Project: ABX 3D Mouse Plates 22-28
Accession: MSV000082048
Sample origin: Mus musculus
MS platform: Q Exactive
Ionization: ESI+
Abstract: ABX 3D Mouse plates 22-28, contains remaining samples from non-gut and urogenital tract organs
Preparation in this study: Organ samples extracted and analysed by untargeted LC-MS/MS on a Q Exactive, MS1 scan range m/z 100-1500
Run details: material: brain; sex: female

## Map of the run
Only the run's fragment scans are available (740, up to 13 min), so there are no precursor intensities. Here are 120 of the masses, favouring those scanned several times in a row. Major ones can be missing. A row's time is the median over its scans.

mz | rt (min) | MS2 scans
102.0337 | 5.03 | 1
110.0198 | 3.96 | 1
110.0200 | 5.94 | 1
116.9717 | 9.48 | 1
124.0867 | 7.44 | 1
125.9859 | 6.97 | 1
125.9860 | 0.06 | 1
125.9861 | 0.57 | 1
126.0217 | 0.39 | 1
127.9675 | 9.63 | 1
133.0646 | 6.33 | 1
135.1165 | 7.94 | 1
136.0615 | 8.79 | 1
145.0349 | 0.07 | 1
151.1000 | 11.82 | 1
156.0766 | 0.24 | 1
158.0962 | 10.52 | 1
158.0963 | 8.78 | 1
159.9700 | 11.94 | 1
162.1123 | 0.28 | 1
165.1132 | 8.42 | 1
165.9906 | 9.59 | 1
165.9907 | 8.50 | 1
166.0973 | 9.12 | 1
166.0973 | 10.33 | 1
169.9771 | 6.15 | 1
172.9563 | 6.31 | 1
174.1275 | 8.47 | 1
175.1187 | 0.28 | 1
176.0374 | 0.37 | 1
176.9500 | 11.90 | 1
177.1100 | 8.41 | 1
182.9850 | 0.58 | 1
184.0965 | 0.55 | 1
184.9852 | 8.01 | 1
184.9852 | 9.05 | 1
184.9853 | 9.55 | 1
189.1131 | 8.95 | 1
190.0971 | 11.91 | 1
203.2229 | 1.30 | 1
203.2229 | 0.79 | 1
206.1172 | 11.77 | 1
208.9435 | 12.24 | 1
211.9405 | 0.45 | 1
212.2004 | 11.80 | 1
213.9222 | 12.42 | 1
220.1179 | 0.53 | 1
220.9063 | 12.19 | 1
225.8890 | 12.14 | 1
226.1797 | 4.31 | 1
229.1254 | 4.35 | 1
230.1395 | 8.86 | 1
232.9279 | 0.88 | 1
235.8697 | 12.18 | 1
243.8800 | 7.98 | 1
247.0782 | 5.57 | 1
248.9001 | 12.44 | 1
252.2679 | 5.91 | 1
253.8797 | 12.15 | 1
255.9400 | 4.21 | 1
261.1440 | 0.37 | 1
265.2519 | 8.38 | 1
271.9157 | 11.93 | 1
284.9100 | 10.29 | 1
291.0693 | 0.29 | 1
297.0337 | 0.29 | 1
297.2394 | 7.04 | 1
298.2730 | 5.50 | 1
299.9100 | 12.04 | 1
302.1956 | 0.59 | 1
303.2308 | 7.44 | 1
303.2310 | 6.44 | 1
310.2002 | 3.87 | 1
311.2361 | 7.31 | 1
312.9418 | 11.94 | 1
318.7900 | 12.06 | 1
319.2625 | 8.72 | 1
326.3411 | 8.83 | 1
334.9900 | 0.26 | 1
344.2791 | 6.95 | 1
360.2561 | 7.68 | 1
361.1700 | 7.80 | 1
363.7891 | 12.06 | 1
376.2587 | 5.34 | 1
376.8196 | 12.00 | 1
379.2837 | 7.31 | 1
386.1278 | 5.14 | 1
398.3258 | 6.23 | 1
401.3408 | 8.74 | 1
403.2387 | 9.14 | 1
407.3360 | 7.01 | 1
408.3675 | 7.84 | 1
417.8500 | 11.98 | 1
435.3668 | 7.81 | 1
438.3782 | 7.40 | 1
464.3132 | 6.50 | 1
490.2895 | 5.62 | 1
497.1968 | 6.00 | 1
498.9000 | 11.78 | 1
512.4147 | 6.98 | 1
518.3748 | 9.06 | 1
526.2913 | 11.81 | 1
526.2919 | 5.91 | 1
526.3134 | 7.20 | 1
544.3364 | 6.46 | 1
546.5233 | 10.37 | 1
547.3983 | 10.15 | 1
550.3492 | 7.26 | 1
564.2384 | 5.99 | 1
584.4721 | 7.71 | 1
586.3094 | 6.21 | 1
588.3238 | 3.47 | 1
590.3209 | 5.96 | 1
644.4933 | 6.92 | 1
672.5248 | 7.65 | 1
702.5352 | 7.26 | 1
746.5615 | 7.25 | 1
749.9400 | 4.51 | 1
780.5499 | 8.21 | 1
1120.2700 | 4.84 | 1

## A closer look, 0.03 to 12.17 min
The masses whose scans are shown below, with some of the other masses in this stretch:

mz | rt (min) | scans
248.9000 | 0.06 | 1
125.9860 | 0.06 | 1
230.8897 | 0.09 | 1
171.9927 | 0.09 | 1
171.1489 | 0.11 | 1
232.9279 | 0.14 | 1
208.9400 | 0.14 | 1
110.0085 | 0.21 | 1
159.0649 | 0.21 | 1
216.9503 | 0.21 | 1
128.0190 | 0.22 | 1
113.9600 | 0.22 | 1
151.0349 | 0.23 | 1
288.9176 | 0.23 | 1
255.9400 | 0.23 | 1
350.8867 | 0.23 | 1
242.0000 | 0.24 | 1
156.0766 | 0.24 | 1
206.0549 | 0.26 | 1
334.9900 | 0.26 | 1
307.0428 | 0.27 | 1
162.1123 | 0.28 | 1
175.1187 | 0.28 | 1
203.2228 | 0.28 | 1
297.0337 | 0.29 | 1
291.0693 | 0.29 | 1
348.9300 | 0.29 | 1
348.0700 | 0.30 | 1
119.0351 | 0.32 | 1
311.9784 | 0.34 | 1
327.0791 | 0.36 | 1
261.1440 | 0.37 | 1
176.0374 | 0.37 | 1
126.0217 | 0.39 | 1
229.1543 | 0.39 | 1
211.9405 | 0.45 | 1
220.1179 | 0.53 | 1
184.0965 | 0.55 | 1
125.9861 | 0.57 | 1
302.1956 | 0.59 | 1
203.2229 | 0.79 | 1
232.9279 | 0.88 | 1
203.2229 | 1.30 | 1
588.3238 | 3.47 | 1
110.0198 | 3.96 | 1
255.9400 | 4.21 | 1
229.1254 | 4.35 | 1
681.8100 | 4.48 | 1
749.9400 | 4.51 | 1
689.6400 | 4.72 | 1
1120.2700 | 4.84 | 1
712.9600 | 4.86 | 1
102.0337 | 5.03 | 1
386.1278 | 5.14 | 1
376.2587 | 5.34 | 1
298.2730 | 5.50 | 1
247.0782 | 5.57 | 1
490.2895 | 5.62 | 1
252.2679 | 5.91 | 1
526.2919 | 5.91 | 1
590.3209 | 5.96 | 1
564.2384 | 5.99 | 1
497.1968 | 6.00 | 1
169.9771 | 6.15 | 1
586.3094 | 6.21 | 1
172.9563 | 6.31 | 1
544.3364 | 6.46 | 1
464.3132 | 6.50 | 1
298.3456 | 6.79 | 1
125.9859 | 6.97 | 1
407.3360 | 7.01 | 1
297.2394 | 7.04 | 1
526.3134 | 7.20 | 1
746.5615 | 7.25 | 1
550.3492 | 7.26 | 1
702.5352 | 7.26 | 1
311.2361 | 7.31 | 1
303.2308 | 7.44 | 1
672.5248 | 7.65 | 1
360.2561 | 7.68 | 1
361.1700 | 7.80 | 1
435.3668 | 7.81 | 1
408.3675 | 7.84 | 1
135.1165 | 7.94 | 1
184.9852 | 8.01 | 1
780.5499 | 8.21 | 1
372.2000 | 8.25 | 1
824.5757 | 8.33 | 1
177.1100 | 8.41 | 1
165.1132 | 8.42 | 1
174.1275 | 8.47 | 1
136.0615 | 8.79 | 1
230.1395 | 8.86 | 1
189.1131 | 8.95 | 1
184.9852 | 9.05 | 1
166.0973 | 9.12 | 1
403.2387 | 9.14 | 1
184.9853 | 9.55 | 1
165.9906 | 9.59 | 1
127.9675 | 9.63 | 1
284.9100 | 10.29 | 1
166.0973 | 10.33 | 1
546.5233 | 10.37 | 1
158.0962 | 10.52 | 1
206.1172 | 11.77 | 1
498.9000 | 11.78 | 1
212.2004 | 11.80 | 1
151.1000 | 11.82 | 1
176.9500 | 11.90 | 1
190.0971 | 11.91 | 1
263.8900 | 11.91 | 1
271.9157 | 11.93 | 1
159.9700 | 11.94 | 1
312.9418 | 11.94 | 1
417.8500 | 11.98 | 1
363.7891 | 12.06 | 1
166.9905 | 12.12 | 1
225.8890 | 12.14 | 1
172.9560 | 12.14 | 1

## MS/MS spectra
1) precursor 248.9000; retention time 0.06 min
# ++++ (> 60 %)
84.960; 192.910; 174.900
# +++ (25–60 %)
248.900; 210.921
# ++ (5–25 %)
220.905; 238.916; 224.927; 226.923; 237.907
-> Likely inorganic or metal-containing ion. Confidence 0.80.

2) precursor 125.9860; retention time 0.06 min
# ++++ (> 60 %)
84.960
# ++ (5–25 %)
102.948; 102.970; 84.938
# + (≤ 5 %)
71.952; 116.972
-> Likely inorganic or metal-containing ion. Confidence 0.80.

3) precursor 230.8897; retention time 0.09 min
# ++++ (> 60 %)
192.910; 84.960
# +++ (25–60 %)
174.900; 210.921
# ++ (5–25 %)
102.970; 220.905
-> Likely inorganic or metal-containing ion. Confidence 0.80.

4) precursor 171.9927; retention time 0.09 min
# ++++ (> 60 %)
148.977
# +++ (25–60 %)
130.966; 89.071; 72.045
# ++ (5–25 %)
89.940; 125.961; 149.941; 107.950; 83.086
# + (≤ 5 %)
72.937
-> Likely inorganic or metal-containing ion. Confidence 0.80.

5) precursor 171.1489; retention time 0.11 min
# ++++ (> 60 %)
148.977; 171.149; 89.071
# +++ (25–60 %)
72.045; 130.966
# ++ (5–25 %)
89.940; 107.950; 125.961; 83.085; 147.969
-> Tentative composition C9H19N2O+.

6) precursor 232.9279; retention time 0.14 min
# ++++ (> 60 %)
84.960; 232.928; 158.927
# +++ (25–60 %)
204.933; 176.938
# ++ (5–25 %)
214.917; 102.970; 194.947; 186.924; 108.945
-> Likely inorganic or metal-containing ion. Confidence 0.80.

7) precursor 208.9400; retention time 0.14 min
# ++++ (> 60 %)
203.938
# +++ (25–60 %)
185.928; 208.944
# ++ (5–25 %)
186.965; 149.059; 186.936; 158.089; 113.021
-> Likely inorganic or metal-containing ion. Confidence 0.80.

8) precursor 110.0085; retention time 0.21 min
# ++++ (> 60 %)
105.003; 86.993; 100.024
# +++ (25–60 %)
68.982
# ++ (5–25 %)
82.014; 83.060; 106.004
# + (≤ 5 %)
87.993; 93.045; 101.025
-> Reads as magnesium adduct ion (MgC3H4NO2+). Confidence 0.96.

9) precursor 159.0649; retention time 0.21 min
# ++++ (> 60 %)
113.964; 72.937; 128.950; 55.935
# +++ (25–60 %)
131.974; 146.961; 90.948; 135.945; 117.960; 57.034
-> Low-mass fragments fit 57.034 C3H5O+.

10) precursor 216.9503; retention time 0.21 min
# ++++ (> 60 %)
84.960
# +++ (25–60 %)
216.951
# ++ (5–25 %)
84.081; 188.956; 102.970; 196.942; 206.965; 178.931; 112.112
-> Likely inorganic or metal-containing ion. Confidence 0.80.

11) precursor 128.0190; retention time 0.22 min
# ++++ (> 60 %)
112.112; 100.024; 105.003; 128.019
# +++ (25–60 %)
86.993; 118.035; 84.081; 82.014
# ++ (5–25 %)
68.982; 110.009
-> Reads as magnesium adduct ion (MgC3H6NO3+). Confidence 0.86.

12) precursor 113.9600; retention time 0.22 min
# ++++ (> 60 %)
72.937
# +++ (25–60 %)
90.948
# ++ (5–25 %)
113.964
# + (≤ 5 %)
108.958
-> Likely inorganic or metal-containing ion. Confidence 0.80.

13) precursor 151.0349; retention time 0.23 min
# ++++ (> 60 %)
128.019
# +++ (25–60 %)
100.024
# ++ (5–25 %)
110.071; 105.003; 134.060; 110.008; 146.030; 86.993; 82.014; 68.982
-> Reads as magnesium adduct ion (MgC5H7N2O2+). This scan alone may not settle the call. Confidence 0.77.

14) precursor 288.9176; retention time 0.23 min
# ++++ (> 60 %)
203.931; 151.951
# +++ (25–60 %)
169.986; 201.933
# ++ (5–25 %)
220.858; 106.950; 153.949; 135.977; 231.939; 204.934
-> Likely inorganic or metal-containing ion. Confidence 0.80.

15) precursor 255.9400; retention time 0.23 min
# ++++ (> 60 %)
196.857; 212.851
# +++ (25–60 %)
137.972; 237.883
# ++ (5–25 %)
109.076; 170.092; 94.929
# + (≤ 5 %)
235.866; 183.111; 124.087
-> Likely inorganic or metal-containing ion. Confidence 0.80.

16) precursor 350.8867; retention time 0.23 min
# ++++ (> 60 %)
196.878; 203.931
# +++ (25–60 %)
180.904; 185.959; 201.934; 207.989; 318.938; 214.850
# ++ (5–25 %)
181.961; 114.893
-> Likely inorganic or metal-containing ion. Confidence 0.80.

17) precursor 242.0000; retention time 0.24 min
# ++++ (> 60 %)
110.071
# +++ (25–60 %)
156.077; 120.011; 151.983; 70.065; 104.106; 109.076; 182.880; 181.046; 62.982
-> No confident match or formula.

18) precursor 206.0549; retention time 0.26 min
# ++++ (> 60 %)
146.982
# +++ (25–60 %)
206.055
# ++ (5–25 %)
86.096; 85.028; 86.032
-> Likely Phosphocholine, C[N+](C)(C)CCOP(=O)([O-])O (C5H14NO4P, [M+Na]+). Confidence 0.90. Likely class: Organic phosphoric acids and derivatives.
Structure candidates for C5H14NO4P [M+Na]+, most likely first:
  Phosphocholine, C[N+](C)(C)CCOP(=O)([O-])O 0.90
  other 0.10
Peak assignments:
  m/z 206.055 C5H14NNaO4P+ precursor
  m/z 146.982 C2H5NaO4P+
  m/z 86.096 C5H12N+

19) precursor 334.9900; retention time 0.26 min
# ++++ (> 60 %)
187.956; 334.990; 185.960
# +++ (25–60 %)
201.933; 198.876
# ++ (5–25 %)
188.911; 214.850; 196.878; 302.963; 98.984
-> Likely inorganic or metal-containing ion. Confidence 0.80.

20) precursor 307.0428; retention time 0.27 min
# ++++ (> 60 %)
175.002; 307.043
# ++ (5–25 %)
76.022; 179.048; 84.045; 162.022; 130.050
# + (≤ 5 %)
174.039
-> Tentative composition C10H12KN4O5+. Another ion of the same compound would help confirm this. Confidence 0.52.
Peak assignments:
  m/z 307.043 C10H12KN4O5+ precursor
  m/z 175.002 C5H4KN4O+
  m/z 130.050 C5H8NO3+
  m/z 84.045 C4H6NO+

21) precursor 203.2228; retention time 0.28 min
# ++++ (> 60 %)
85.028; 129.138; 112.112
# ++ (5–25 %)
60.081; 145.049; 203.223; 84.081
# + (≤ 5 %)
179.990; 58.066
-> Spermine, NCCCNCCCCNCCCN; C10H26N4, [M+H]+. No standard was run. Much of the strong signal is not assigned to this ion.

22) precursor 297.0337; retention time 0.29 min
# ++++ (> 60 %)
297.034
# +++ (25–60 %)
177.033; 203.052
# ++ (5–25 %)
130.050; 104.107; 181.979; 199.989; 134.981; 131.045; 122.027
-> Tentative composition C7H15NaO9P+. Another ion of the same compound would help confirm this.

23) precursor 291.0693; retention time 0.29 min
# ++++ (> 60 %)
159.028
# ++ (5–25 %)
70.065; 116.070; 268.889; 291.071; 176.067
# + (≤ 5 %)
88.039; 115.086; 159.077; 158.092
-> [M+Na]+ of C10H12N4O5; a weak lead is Inosine, O=c1nc[nH]c2c1ncn2C1OC(CO)C(O)C1O or something close to it. Confidence 0.62. Likely class: Purine nucleosides.
Structure candidates for C10H12N4O5 [M+Na]+, most likely first:
  Inosine, O=c1nc[nH]c2c1ncn2C1OC(CO)C(O)C1O 0.42
  O=C1N=CN=C2C1C=NN2C1OC(CO)C(O)C1O 0.04
  2-(hydroxymethyl)-5-(7H-purin-6-yloxy)oxolane-3,4-diol, OCC1OC(Oc2ncnc3nc[nH]c23)C(O)C1O 0.03
  other 0.51
Peak assignments:
  m/z 291.071 C10H12N4NaO5+ precursor
  m/z 176.067 C5H10N3O4+
  m/z 159.077 C6H11N2O3+
  m/z 159.028 C5H4N4NaO+
  m/z 116.070 C5H10NO2+
  m/z 88.039 C3H6NO2+
  m/z 70.065 C4H8N+

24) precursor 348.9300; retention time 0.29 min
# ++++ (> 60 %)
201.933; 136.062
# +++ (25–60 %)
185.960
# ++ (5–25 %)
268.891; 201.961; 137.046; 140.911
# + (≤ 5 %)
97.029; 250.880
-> Likely inorganic or metal-containing ion. Confidence 0.80.

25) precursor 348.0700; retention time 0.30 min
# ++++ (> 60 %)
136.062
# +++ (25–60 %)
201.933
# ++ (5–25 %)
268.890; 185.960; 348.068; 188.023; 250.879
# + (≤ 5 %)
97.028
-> Tentatively adenosine 5'-monophosphate, Nc1ncnc2c1ncn2C1OC(COP(=O)(O)O)C(O)C1O (C10H14N5O7P, [M+H]+). Confidence 0.53. Likely class: Purine nucleotides.
Structure candidates for C10H14N5O7P [M+H]+, most likely first:
  adenosine 5'-monophosphate, Nc1ncnc2c1ncn2C1OC(COP(=O)(O)O)C(O)C1O 0.53
  2'-Adenylic acid, Nc1ncnc2c1ncn2C1OC(CO)C(O)C1OP(=O)(O)O 0.06
  7-(5-O-phosphono-ribofuranosyl)-7H-purin-2-amine, N=c1nc2ncn(C3OC(COP(=O)(O)O)C(O)C3O)c2c[nH]1 0.04
  other 0.37
Peak assignments:
  m/z 348.068 C10H15N5O7P+ precursor
  m/z 188.023 C5H7N3O3P+
  m/z 136.062 C5H6N5+
  m/z 97.028 C5H5O2+

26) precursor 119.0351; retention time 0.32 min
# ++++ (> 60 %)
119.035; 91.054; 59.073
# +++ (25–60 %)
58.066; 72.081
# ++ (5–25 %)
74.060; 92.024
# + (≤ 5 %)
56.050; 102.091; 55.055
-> The ion is C5H3N4+. Another ion of the same compound would help confirm this.

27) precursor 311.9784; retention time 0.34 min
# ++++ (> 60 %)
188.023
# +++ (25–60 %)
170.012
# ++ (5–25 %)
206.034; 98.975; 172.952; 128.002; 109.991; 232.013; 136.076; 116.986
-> Likely metal adduct ion. Confidence 0.59.

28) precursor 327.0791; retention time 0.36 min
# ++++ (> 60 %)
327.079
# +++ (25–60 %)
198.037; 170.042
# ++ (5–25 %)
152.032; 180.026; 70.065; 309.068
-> Likely spaglumic acid, CC(=O)NC(CC(=O)O)C(=O)NC(CCC(=O)O)C(=O)O or a close isomer (C11H16N2O8, [M+Na]+). Confidence 0.82. Likely class: Carboxylic acids and derivatives.
Peak assignments:
  m/z 327.079 C11H16N2NaO8+ precursor
  m/z 309.068 C11H14N2NaO7+
  m/z 198.037 C6H9NNaO5+
  m/z 180.026 C6H7NNaO4+
  m/z 170.042 C5H9NNaO4+
  m/z 152.032 C5H7NNaO3+
  m/z 70.065 C4H8N+

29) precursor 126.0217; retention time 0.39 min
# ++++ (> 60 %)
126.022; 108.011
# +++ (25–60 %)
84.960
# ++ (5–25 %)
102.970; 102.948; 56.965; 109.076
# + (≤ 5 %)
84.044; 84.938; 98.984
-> Taurine, NCCS(=O)(=O)O; C2H7NO3S, [M+H]+. No standard was run.

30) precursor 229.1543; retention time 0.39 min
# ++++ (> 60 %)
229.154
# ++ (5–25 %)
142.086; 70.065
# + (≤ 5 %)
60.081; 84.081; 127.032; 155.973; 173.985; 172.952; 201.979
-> Likely formula C11H20N2O3 ([M+H]+, ion C11H21N2O3+). Confidence 0.79.
Peak assignments:
  m/z 229.154 C11H21N2O3+ precursor
  m/z 142.086 C7H12NO2+
  m/z 84.081 C5H10N+
  m/z 70.065 C4H8N+
  m/z 60.081 C3H10N+

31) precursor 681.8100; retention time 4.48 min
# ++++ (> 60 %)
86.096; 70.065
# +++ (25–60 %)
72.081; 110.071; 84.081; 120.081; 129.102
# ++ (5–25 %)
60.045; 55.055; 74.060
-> Low-mass fragments fit 129.102 C6H13N2O+, 120.081 C8H10N+, 110.071 C5H8N3+, 86.096 C5H12N+, 84.081 C5H10N+, 74.060 C3H8NO+, 72.081 C4H10N+, 70.065 C4H8N+, 60.045 C2H6NO+, 55.055 C4H7+.

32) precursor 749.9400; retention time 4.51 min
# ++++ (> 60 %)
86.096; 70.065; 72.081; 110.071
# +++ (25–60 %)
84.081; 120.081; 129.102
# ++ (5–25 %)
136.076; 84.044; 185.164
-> Low-mass fragments fit 136.076 C8H10NO+, 129.102 C6H13N2O+, 120.081 C8H10N+, 110.071 C5H8N3+, 86.096 C5H12N+, 84.081 C5H10N+, 84.044 C4H6NO+, 72.081 C4H10N+, 70.065 C4H8N+.

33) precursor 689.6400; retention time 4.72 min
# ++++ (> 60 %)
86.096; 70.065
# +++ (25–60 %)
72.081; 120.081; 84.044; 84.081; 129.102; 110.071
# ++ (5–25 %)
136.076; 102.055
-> Low-mass fragments fit 136.076 C8H10NO+, 129.102 C6H13N2O+, 120.081 C8H10N+, 110.071 C5H8N3+, 102.055 C4H8NO2+, 86.096 C5H12N+, 84.081 C5H10N+, 84.044 C4H6NO+, 72.081 C4H10N+, 70.065 C4H8N+. Tentative formulas, best first: C40H85N2O6+ 0.09.

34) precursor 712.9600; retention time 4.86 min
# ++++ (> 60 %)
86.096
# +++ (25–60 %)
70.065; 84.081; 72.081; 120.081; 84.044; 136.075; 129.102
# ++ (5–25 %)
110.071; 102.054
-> Low-mass fragments fit 136.075 C8H10NO+, 129.102 C6H13N2O+, 120.081 C8H10N+, 110.071 C5H8N3+, 102.054 C4H8NO2+, 86.096 C5H12N+, 84.081 C5H10N+, 84.044 C4H6NO+, 72.081 C4H10N+, 70.065 C4H8N+.

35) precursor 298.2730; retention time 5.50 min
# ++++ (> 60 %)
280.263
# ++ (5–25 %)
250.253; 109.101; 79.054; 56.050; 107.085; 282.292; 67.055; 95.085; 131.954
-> A weak lead: SPB 18:2;O2, C18H35NO2, [M+H]+. Confidence 0.61.
Peak assignments:
  m/z 280.263 C18H34NO+
  m/z 250.253 C17H32N+
  m/z 109.101 C8H13+
  m/z 107.085 C8H11+
  m/z 95.085 C7H11+
  m/z 79.054 C6H7+
  m/z 67.055 C5H7+
  m/z 56.050 C3H6N+

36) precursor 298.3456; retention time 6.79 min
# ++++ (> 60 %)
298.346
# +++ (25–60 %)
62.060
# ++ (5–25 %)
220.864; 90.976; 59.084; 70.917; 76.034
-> Tentative composition C20H44N+. This scan alone may not settle the call.

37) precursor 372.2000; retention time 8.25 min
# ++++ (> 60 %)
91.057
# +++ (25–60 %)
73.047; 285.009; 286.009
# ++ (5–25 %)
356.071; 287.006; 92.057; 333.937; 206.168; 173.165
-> Likely metal adduct ion. Confidence 0.97.

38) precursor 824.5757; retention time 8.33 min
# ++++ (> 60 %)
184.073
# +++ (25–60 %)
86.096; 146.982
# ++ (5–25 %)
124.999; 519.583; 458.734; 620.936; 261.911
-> Probably PC 38:5;O, C46H82NO9P, as [M+H]+. Confidence 0.81.
Peak assignments:
  m/z 184.073 C5H15NO4P+
  m/z 124.999 C2H6O4P+
  m/z 86.096 C5H12N+

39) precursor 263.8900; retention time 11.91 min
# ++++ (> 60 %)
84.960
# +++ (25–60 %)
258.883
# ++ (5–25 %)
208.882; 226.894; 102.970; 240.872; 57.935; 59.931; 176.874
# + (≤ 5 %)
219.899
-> Likely inorganic or metal-containing ion. Confidence 0.80.

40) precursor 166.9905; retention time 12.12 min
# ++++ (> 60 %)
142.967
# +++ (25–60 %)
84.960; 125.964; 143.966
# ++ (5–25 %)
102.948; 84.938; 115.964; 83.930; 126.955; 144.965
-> Likely inorganic or metal-containing ion. Confidence 0.80.

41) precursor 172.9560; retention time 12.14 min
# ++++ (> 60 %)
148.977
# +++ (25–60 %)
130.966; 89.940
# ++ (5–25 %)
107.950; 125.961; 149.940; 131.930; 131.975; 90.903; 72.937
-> Likely inorganic or metal-containing ion. Confidence 0.80.

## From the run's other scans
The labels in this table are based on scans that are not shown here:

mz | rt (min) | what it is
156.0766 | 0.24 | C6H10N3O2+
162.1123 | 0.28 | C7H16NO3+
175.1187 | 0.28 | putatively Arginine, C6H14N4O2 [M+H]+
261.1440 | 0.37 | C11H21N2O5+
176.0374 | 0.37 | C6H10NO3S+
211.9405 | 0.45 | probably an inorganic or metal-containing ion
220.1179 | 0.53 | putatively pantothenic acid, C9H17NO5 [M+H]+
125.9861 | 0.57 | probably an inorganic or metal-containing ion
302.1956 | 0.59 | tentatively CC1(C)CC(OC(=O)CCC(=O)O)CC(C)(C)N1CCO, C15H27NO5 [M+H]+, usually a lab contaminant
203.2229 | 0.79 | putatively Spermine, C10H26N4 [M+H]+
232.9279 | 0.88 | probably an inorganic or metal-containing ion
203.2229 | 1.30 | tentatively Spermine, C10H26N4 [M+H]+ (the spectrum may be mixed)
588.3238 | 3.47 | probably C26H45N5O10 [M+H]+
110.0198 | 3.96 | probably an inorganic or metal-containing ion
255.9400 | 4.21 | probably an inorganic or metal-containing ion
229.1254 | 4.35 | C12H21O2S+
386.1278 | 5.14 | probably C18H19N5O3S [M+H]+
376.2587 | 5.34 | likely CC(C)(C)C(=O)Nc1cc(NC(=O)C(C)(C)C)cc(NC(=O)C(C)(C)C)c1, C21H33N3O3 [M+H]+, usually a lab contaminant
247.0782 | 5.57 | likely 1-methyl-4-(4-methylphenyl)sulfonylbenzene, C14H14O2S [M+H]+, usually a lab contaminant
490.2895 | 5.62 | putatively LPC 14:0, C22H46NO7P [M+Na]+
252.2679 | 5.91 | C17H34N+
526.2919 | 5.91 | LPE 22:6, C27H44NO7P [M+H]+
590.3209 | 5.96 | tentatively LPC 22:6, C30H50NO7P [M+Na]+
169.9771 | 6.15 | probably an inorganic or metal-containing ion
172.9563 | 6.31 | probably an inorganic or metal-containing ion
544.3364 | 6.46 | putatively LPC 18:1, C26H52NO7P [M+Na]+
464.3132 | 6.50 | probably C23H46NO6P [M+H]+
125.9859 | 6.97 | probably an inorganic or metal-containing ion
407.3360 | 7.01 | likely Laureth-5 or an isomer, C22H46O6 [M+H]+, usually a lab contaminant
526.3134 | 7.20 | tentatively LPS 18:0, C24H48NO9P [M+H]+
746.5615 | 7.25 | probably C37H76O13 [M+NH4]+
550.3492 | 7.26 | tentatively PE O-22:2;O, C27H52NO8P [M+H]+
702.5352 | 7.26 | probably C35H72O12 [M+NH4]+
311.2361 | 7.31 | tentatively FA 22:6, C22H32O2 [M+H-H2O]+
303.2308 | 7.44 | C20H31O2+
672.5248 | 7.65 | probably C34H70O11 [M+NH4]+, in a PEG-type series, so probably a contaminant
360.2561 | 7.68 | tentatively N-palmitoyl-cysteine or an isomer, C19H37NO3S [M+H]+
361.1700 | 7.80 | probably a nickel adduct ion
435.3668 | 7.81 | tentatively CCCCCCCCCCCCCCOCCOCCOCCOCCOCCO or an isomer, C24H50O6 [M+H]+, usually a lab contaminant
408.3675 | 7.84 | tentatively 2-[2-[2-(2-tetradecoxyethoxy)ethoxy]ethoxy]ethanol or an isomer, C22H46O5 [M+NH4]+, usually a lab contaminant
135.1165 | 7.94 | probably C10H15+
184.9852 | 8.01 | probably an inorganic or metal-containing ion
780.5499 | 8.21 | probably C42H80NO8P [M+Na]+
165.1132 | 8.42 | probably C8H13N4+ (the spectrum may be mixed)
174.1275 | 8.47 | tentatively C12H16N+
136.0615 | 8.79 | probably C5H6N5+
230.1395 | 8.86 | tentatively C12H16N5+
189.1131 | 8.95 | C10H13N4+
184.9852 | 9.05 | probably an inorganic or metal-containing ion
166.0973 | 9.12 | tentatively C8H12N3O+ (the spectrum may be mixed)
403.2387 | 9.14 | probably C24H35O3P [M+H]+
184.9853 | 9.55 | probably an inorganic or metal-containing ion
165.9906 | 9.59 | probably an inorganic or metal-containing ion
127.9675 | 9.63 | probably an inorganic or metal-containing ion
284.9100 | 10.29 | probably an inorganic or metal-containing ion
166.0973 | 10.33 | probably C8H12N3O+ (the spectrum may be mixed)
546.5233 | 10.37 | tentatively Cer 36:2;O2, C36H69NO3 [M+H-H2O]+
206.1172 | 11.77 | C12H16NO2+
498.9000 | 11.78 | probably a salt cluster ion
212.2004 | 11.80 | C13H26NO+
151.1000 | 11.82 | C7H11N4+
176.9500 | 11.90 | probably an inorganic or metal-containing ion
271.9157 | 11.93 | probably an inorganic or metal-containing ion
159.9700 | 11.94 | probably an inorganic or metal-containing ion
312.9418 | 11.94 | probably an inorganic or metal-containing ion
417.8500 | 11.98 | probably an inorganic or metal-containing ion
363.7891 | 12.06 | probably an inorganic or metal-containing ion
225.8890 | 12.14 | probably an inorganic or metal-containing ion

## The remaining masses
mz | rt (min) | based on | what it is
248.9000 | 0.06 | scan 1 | probably an inorganic or metal-containing ion
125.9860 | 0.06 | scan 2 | probably an inorganic or metal-containing ion
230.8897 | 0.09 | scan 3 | probably an inorganic or metal-containing ion
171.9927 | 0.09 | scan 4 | probably an inorganic or metal-containing ion
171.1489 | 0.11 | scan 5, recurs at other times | tentatively C9H19N2O+ (perhaps background, or a peak's tail)
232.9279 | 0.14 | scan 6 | probably an inorganic or metal-containing ion
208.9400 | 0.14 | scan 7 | probably an inorganic or metal-containing ion
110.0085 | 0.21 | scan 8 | probably a magnesium adduct ion
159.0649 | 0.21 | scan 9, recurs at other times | unassigned (perhaps background, or a peak's tail)
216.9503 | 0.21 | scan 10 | probably an inorganic or metal-containing ion
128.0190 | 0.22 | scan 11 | probably a magnesium adduct ion
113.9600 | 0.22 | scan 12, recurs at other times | probably an inorganic or metal-containing ion (perhaps background, or a peak's tail)
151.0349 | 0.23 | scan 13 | probably a magnesium adduct ion
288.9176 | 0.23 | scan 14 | probably an inorganic or metal-containing ion
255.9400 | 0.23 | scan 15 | probably an inorganic or metal-containing ion
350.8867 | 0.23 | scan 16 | probably an inorganic or metal-containing ion
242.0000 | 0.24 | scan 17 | unassigned
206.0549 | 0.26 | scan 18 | likely Phosphocholine, C5H14NO4P [M+Na]+
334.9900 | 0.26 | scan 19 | probably an inorganic or metal-containing ion
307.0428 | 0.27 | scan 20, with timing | probably [M+K]+ of the molecule that gives 291.0693 (tentatively Inosine or an isomer)
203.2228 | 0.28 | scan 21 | likely Spermine, C10H26N4 [M+H]+ (the spectrum may be mixed)
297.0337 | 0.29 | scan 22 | tentatively C7H15NaO9P+
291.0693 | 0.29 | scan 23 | tentatively Inosine or an isomer, C10H12N4O5 [M+Na]+
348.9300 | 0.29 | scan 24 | probably an inorganic or metal-containing ion
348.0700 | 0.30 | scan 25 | tentatively adenosine 5'-monophosphate, C10H14N5O7P [M+H]+
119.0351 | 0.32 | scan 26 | probably C5H3N4+
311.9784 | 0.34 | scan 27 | probably a metal adduct ion
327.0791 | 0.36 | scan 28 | likely spaglumic acid or an isomer, C11H16N2O8 [M+Na]+
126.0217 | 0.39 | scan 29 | likely Taurine, C2H7NO3S [M+H]+
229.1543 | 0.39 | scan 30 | probably C11H20N2O3 [M+H]+
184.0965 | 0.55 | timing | probably [M+H-2H2O]+ of the molecule that gives 220.1179 (putatively pantothenic acid)
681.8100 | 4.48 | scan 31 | unassigned
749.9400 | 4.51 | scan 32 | unassigned
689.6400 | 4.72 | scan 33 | unassigned
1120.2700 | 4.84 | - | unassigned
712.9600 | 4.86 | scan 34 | unassigned
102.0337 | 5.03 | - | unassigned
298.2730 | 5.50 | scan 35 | tentatively SPB 18:2;O2, C18H35NO2 [M+H]+
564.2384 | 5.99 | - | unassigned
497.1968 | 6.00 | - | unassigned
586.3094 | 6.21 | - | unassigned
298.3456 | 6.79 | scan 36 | tentatively C20H44N+
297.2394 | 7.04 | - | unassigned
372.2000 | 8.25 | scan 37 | probably a metal adduct ion
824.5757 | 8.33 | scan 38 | likely PC 38:5;O, C46H82NO9P [M+H]+
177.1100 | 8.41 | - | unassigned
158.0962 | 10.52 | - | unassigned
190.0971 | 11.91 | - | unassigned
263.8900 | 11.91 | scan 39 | probably an inorganic or metal-containing ion
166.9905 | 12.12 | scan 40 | probably an inorganic or metal-containing ion
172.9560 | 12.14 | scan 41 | probably an inorganic or metal-containing ion

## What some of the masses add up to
- At 0.29 min, 2 masses probably come from one molecule, tentatively Inosine or an isomer (C10H12N4O5): 291.0693 [M+Na]+ and 307.0428 [M+K]+.
- At 0.53 min, 2 masses probably come from one molecule, putatively pantothenic acid (C9H17NO5): 220.1179 [M+H]+ and 184.0965 [M+H-2H2O]+.